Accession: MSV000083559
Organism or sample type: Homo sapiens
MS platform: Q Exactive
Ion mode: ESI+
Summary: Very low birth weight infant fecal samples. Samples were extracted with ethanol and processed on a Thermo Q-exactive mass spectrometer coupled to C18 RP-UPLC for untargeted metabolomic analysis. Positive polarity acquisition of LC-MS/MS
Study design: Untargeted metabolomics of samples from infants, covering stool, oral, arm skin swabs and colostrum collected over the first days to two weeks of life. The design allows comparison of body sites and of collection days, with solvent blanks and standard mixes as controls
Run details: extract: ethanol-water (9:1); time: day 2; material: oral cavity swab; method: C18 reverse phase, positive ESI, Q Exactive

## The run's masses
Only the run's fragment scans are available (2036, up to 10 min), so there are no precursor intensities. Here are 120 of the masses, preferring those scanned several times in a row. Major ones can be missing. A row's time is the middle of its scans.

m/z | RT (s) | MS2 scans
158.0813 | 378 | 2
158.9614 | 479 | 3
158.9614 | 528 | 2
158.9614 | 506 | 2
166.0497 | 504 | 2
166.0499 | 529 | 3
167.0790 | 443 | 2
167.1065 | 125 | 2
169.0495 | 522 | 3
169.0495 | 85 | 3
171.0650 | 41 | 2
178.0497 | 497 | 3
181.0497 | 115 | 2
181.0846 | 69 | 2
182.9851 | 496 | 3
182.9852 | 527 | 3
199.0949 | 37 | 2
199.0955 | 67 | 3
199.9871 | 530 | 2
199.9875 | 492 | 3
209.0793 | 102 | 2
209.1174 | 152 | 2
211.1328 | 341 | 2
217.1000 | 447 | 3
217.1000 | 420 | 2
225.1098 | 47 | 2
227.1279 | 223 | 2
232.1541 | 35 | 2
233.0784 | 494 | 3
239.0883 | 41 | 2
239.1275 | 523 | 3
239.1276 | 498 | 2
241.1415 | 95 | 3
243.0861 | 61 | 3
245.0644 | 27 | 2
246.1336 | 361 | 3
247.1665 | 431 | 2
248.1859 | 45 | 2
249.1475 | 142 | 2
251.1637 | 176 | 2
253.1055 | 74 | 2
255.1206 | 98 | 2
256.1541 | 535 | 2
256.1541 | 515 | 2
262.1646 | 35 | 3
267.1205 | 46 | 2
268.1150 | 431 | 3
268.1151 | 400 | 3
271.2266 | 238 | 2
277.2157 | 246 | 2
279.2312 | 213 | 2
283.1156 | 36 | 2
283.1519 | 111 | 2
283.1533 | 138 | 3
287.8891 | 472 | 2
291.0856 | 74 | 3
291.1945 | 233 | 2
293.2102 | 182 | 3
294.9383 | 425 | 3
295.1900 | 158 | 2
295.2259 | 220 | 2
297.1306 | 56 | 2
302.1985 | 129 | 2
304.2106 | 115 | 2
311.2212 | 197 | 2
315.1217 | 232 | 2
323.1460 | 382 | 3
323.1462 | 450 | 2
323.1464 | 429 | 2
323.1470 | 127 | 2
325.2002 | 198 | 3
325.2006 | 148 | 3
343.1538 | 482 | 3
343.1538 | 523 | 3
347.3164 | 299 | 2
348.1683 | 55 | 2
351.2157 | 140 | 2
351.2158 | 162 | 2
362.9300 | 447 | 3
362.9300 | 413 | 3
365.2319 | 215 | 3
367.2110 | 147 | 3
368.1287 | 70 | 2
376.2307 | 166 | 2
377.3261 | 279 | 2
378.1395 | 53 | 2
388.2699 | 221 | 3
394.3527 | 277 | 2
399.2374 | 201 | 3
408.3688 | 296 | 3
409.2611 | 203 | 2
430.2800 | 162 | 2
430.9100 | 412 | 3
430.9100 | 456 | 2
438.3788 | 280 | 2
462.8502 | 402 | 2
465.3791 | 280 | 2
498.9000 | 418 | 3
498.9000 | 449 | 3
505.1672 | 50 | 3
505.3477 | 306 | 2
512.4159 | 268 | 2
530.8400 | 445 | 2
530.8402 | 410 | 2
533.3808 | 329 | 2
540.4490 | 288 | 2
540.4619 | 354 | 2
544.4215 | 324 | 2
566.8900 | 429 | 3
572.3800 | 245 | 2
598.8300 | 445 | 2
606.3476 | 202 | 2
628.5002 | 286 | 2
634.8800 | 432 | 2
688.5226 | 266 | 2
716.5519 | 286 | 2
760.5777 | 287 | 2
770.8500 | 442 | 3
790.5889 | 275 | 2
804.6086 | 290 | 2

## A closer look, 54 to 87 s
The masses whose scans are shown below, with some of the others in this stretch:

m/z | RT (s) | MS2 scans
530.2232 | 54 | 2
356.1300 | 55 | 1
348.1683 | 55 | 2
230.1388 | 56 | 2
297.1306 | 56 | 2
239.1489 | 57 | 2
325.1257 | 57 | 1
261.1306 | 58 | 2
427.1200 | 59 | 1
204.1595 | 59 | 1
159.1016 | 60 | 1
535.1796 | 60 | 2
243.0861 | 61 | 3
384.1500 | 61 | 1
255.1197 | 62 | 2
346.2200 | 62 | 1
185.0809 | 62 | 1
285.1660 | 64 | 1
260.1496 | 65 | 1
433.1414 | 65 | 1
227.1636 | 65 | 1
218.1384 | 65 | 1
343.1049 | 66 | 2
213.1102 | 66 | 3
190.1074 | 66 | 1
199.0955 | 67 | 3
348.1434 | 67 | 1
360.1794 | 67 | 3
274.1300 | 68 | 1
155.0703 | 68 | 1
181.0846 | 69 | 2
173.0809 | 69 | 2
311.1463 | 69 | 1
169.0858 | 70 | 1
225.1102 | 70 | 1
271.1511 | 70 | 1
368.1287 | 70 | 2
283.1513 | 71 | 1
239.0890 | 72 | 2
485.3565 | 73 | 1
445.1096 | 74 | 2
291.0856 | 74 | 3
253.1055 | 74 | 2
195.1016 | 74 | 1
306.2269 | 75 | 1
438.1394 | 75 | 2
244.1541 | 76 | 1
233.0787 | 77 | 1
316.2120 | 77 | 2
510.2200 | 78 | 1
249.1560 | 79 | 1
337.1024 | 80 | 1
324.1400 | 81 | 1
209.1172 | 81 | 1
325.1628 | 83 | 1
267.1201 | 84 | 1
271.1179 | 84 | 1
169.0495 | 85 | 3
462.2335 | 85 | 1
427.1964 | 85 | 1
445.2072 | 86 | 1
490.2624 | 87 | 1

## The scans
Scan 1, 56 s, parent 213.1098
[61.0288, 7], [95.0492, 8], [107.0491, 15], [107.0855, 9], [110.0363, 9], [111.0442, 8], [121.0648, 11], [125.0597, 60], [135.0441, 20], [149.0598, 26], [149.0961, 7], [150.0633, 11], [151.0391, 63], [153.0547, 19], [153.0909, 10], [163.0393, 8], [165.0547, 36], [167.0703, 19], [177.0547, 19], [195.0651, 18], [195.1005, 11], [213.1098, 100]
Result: Ion formula probably C9H18NaO4+. This spectrum alone may not be enough to confirm it. Much of the strong signal is not assigned to this ion.

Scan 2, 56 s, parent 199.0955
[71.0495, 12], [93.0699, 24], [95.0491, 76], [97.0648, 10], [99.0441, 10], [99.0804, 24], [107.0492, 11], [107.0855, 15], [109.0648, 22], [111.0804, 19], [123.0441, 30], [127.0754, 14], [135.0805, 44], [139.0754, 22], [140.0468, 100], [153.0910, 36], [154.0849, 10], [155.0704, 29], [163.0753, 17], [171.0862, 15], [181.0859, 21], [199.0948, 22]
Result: Ion C10H15O4+, likely [M+H]+ of C10H14O4; structure open. A better scan would help confirm this. Confidence 0.86.

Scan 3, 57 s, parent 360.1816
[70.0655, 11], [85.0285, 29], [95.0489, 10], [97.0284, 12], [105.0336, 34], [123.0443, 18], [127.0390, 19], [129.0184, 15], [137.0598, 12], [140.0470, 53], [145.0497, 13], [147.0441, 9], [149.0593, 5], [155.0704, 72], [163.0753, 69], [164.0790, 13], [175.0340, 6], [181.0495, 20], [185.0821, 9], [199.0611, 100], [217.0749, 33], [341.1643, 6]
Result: Ion formula probably C20H26NO5+. Confidence 0.81.
Chance of each structure for C20H22O5 [M+NH4]+:
  Di(propylene glycol) dibenzoate, CC(COCC(C)OC(=O)c1ccccc1)OC(=O)c1ccccc1: 30%
  2-(2-benzoyloxypropoxy)propyl benzoate, CC(COC(=O)c1ccccc1)OCC(C)OC(=O)c1ccccc1: 10%
  3-(3-benzoyloxypropoxy)propyl benzoate, O=C(OCCCOCCCOC(=O)c1ccccc1)c1ccccc1: 9%
  2-(1-benzoyloxypropan-2-yloxy)propyl benzoate, CC(COC(=O)c1ccccc1)OC(C)COC(=O)c1ccccc1: 4%
  something else: 47%

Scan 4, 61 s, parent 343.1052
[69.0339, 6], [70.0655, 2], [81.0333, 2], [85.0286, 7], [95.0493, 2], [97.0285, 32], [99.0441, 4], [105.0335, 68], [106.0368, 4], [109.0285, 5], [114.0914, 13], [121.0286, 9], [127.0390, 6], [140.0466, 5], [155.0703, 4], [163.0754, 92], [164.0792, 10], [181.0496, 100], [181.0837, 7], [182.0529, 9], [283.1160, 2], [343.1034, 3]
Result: [M+H-H2O]+ of C15H20O10; a weak lead is COc1cc(C(=O)OCC2OC(O)C(O)C(O)C2O)cc(OC)c1O or something close to it. Confidence 0.52. Class: Tannins.

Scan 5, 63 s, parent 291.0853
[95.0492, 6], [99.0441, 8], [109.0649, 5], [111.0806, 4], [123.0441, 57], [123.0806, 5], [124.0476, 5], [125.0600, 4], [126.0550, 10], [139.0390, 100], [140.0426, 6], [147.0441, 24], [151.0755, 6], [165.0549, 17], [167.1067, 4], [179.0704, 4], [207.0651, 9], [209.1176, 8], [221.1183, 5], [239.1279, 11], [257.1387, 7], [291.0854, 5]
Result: Level 3: C15H14O6 | [M+H]+ | epicatechin or isomer | Oc1cc(O)c2c(c1)OC(c1ccc(O)c(O)c1)C(O)C2 The isomer 3`,4,4`,5,7-Pentahydroxyflavan (Oc1cc(O)c2c(c1)OC(c1ccc(O)c(O)c1)CC2O) fits about as well. Compound class: Phenylpropanoids and polyketides > Flavonoids.

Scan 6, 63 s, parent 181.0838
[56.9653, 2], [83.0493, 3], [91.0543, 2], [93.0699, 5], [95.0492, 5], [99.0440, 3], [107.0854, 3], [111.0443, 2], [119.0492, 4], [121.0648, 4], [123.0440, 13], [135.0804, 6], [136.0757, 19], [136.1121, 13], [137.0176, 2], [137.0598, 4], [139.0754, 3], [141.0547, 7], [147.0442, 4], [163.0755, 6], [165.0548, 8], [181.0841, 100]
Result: Elutes with scan 2, and together they fit one molecule, C10H14O4, as [M+H]+ there and [M+H-H2O]+ here. From this scan alone: Ion formula probably C8H14NaO3+. A better scan would help confirm this.

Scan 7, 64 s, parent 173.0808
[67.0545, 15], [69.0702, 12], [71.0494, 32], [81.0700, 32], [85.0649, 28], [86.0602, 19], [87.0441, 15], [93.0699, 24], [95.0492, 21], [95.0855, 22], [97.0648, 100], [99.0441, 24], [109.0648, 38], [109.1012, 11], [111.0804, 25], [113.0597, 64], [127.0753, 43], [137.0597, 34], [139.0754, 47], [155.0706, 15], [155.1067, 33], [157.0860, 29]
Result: Assigned product ions: 113.0597 C6H9O2+, 97.0648 C6H9O+. Precursor ion composition C8H13O4+; no structure assigned.

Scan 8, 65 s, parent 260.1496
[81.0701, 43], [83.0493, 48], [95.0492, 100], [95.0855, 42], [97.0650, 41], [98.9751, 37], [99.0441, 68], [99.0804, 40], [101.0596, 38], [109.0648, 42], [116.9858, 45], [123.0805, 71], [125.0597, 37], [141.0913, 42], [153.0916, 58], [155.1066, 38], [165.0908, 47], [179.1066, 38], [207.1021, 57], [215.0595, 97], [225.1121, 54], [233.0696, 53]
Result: Ion C12H22NO5+, likely [M+NH4]+ of C12H18O5; structure open. Confidence 0.87.

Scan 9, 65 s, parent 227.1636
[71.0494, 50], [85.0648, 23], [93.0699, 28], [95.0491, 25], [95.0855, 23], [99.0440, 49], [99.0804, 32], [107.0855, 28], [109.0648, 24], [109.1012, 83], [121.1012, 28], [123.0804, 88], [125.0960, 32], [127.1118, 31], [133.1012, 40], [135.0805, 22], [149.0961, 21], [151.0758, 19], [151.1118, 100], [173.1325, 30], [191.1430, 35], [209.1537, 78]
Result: Ion C13H23O3+, likely [M+H]+ of C13H22O3; structure open. Confidence 0.88.

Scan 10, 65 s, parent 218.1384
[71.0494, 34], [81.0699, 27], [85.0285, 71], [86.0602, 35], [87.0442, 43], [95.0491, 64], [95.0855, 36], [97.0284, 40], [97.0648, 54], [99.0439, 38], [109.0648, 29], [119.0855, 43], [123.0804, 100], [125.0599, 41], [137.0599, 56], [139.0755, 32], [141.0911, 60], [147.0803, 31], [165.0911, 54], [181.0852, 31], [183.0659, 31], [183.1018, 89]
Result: Ion formula C10H20NO4+; adduct and structure open. Confidence 0.97.

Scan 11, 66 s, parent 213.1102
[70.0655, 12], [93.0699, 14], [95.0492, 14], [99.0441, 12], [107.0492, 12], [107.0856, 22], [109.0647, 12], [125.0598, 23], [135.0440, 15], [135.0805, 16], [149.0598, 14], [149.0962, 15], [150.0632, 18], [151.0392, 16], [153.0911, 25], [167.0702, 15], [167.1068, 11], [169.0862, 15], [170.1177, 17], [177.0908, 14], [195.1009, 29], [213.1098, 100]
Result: Losses from the precursor: H2O to 195.1009. Small ions: 107.0856 C8H11+, 93.0699 C7H9+, 70.0655 C4H8N+. Commonly read as 70.0655 (proline immonium), though other structures fit.

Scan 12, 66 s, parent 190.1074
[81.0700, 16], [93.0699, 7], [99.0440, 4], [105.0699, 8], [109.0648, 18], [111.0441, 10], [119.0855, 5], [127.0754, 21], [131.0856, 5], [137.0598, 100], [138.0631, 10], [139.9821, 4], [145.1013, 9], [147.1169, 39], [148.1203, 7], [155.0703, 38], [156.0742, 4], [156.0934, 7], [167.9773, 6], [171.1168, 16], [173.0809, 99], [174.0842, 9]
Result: Ion C8H16NO4+, likely [M+NH4]+ of C8H12O4; structure open. Confidence 0.92.

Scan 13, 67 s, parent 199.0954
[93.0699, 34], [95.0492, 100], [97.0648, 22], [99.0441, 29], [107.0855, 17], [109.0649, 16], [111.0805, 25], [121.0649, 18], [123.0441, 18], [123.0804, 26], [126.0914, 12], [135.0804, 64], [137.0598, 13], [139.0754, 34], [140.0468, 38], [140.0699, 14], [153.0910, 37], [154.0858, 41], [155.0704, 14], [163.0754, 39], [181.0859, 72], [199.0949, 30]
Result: Ion C10H15O4+, likely [M+H]+ of C10H14O4; structure open. Confidence 0.91.

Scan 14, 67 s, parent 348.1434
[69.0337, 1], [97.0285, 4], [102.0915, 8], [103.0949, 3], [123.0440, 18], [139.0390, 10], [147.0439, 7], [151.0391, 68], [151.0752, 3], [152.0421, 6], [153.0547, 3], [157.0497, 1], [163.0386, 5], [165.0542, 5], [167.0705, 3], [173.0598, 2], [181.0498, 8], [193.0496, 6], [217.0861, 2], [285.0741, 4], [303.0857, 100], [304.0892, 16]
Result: Peaks explained: 303.0857 C16H15O6+, 151.0391 C8H7O3+, 123.0440 C7H7O2+. Ion formula C18H22NO6+; adduct and structure open. Confidence 0.98. Class: Flavonoids.

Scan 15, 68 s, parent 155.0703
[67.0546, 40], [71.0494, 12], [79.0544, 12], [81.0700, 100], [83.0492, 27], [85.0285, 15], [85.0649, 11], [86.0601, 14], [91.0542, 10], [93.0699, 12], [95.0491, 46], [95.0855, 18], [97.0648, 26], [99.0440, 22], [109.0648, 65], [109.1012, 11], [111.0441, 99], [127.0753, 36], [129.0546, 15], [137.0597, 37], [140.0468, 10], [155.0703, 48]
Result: Elutes with scan 12, and together they fit one molecule, C8H12O4, as [M+NH4]+ there and [M+H-H2O]+ here. That would make the ion C8H11O3+.

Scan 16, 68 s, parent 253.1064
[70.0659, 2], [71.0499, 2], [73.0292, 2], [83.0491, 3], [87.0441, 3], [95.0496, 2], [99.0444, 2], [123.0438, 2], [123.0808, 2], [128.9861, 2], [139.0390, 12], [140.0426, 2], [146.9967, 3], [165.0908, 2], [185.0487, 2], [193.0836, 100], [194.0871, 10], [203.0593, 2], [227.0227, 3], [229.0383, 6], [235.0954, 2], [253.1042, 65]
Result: Assigned ions: 193.0836 C9H14NaO3+, 139.0390 C7H7O3+. Ion C11H18NaO5+, likely [M+Na]+ of C11H18O5; structure open. Confidence 0.88.

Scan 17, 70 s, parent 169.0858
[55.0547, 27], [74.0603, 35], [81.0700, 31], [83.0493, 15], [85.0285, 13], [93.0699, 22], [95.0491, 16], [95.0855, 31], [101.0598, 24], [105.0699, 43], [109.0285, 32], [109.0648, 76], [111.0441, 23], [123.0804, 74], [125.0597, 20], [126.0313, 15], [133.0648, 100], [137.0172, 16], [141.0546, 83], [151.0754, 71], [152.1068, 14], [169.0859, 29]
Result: Ion C9H13O3+, likely [M+H]+ of C9H12O3; structure open. Confidence 0.94.

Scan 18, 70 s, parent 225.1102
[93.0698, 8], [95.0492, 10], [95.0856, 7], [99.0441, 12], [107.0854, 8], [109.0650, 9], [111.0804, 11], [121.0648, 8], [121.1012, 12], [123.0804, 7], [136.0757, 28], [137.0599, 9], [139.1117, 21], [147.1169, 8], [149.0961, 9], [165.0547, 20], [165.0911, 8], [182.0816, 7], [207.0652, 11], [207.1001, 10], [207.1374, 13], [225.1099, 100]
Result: Ion formula probably C10H18NaO4+. A better scan would help confirm this. Confidence 0.85.

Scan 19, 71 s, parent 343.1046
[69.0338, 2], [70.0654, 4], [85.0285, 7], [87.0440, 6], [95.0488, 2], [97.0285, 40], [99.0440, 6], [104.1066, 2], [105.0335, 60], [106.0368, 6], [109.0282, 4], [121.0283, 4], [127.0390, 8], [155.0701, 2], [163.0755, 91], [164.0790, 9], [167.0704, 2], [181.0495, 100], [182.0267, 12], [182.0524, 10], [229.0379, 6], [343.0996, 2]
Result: Fragment formulas: 181.0495 C9H9O4+, 163.0755 C10H11O2+. [M+H-H2O]+ of C15H20O10; a weak lead is COc1cc(C(=O)OCC2OC(O)C(O)C(O)C2O)cc(OC)c1O or something close to it. Confidence 0.52. Class: Tannins.

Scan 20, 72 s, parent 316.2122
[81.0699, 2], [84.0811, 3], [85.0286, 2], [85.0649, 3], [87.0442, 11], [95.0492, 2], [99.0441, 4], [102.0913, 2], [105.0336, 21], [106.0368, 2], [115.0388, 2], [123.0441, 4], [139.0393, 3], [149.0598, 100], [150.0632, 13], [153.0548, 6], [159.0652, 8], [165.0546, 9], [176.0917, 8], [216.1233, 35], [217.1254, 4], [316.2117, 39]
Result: Ion C16H30NO5+, likely [M+H]+ of C16H29NO5; structure open. A better scan would help confirm this. Confidence 0.81.
Chance of each structure for C16H29NO5 [M+H]+:
  COC(=O)CCC(=O)OCCN1C(C)(C)CC(O)CC1(C)C: 40%
  C=C(CC(=O)OC)OOCCN1C(C)(C)CC(O)CC1(C)C: 5%
  COC(=O)CCC(=O)OCCN1C(C)(C)CCC(O)C1(C)C: 3%
  something else: 52%

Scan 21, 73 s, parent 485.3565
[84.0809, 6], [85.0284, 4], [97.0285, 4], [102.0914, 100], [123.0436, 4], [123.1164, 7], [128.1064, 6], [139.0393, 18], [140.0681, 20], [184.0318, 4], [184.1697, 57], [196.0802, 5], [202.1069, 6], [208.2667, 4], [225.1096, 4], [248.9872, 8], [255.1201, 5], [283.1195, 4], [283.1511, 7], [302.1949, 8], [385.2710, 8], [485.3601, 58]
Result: [M+H]+ of C26H48N2O6; a weak lead is CC1(C)CC(OC(=O)CCC(=O)OC2CC(C)(C)N(CCO)C(C)(C)C2)CC(C)(C)N1CCO or something close to it. Confidence 0.52.
Chance of each structure for C26H48N2O6 [M+H]+:
  CC1(C)CC(OC(=O)CCC(=O)OC2CC(C)(C)N(CCO)C(C)(C)C2)CC(C)(C)N1CCO: 39%
  CCON1C(C)(C)CC(OC(=O)CCC(=O)OC2CC(C)(C)N(OCC)C(C)(C)C2)CC1(C)C: 6%
  something else: 55%

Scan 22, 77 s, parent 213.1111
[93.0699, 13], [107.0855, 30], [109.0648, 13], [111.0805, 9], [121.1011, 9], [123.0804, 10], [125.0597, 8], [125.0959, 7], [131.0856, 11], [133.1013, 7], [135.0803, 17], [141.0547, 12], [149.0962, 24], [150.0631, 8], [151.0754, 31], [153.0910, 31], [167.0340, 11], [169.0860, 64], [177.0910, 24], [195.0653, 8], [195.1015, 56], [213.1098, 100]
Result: Candidate ion formulas, none certain: C11H17O4+, score 0.90. Losses from the precursor: H2O to 195.1015, 2 H2O to 177.0910, C2H4O2 to 153.0910, CH2O2 + H2O to 149.0962. Small ions: 107.0855 C8H11+, 93.0699 C7H9+.

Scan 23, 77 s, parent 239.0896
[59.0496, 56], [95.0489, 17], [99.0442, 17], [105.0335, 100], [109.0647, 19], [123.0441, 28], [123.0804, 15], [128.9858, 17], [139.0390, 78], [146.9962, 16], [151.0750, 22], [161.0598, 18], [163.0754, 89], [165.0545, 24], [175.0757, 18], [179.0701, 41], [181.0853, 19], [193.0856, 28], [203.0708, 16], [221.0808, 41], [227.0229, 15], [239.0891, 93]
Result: Candidate ion formulas, none certain: C12H15O5+, score 0.84. Top candidate: [M+H]+ of C12H14O5. If C12H15O5+: assigned ions: 163.0754 C10H11O2+, 139.0390 C7H7O3+, 105.0335 C7H5O+. Losses from the precursor: CH2O2 to 193.0856.

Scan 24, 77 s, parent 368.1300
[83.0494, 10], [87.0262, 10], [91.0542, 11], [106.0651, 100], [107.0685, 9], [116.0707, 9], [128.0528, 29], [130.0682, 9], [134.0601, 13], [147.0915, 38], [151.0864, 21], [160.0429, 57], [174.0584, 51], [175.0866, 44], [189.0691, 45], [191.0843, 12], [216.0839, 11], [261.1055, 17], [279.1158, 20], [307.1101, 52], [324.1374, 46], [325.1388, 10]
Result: [M+H]+ of C16H21N3O5S; a weak lead is CC1(C)SC(C(NC(=O)C(N)c2ccccc2)C(=O)O)NC1C(=O)O or something close to it. Confidence 0.60. Class: Carboxylic acids and derivatives.

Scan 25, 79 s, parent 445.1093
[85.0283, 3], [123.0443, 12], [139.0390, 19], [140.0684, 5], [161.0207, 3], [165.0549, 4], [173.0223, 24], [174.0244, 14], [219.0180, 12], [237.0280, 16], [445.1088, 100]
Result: Small ions: 123.0443 C7H7O2+, 85.0283 C4H5O2+.

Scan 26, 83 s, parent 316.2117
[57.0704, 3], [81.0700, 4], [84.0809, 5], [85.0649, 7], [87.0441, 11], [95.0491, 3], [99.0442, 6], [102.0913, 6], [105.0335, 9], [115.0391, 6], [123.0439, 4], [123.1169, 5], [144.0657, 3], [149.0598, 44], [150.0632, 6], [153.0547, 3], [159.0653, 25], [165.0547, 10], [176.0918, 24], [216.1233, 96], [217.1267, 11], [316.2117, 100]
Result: Assigned product ions: 216.1233 C10H18NO4+, 159.0653 C7H11O4+, 149.0598 C9H9O2+. Ion formula probably C16H30NO5+. Confidence 0.71.
Chance of each structure for C16H29NO5 [M+H]+:
  COC(=O)CCC(=O)OCCN1C(C)(C)CC(O)CC1(C)C: 42%
  something else: 58%

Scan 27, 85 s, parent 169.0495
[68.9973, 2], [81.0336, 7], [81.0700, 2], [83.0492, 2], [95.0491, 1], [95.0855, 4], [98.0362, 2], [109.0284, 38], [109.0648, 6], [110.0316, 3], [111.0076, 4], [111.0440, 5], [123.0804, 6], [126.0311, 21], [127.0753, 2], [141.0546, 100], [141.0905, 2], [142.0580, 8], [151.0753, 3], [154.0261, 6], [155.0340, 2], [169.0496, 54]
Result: Ion C8H9O4+, likely [M+H]+ of C8H8O4; structure open. Confidence 0.82.

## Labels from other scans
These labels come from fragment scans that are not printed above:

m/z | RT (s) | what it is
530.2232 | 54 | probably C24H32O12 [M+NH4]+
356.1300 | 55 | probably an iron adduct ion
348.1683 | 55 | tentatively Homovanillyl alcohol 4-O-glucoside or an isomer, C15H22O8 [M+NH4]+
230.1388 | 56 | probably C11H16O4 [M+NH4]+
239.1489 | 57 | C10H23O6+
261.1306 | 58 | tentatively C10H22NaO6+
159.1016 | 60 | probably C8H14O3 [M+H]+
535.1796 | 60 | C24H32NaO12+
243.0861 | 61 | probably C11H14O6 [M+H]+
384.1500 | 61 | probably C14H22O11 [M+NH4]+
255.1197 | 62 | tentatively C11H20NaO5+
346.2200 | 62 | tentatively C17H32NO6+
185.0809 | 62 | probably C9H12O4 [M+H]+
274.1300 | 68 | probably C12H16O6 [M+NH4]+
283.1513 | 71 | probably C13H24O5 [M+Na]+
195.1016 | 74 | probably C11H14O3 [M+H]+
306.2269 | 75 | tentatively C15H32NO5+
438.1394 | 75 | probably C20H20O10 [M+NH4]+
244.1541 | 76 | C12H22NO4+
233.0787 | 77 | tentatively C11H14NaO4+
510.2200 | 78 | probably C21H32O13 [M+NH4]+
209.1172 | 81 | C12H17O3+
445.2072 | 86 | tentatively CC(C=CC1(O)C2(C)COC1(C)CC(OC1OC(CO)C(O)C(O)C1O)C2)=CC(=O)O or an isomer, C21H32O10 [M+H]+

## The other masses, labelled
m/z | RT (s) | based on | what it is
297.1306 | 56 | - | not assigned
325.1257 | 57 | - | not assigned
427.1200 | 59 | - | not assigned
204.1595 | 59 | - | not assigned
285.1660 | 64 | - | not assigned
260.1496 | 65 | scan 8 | probably C12H18O5 [M+NH4]+
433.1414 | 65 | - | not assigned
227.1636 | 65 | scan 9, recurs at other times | probably C13H22O3 [M+H]+ (perhaps background, or a peak's tail)
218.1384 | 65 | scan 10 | C10H20NO4+
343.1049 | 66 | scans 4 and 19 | tentatively COc1cc(C(=O)OCC2OC(O)C(O)C(O)C2O)cc(OC)c1O or an isomer, C15H20O10 [M+H-H2O]+
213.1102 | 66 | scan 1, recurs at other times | tentatively C9H18NaO4+ (the spectrum may be mixed) (perhaps background, or a peak's tail)
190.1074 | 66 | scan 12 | probably C8H12O4 [M+NH4]+
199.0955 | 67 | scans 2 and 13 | probably C10H14O4 [M+H]+
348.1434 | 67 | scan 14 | C18H22NO6+
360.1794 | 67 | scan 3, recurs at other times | tentatively C20H26NO5+ (perhaps background, or a peak's tail)
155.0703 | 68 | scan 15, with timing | probably [M+H-H2O]+ of the molecule that gives 190.1074 (C8H12O4)
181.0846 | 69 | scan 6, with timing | tentatively C8H14NaO3+, though it may just be [M+H-H2O]+ of the molecule that gives 199.0955 (C10H14O4)
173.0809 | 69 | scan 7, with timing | probably [M+H]+ of the molecule that gives 190.1074 (C8H12O4)
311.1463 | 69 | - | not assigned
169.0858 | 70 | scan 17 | probably C9H12O3 [M+H]+
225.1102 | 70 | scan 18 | tentatively C10H18NaO4+
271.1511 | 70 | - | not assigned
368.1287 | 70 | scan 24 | tentatively CC1(C)SC(C(NC(=O)C(N)c2ccccc2)C(=O)O)NC1C(=O)O or an isomer, C16H21N3O5S [M+H]+
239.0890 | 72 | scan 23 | not assigned
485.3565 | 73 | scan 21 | tentatively CC1(C)CC(OC(=O)CCC(=O)OC2CC(C)(C)N(CCO)C(C)(C)C2)CC(C)(C)N1CCO or an isomer, C26H48N2O6 [M+H]+, usually a lab contaminant
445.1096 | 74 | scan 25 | not assigned
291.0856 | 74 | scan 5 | tentatively epicatechin or an isomer, C15H14O6 [M+H]+
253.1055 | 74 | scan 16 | probably C11H18O5 [M+Na]+
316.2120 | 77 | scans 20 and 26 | probably C16H29NO5 [M+H]+
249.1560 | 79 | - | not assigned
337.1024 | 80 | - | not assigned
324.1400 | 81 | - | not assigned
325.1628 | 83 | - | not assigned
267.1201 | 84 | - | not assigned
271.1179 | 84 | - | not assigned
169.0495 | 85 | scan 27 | probably C8H8O4 [M+H]+
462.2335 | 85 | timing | probably [M+NH4]+ of the molecule that gives 445.2072 (C21H32O10)
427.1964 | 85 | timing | probably [M+H-H2O]+ of the molecule that gives 445.2072 (C21H32O10)
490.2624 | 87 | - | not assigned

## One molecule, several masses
- At 66 s, 3 masses probably come from one molecule, C8H12O4: 190.1074 [M+NH4]+, 173.0809 [M+H]+ and 155.0703 [M+H-H2O]+.
- At 86 s, 3 masses probably come from one molecule, tentatively CC(C=CC1(O)C2(C)COC1(C)CC(OC1OC(CO)C(O)C(O)C1O)C2)=CC(=O)O or an isomer (C21H32O10): 445.2072 [M+H]+, 462.2335 [M+NH4]+ and 427.1964 [M+H-H2O]+.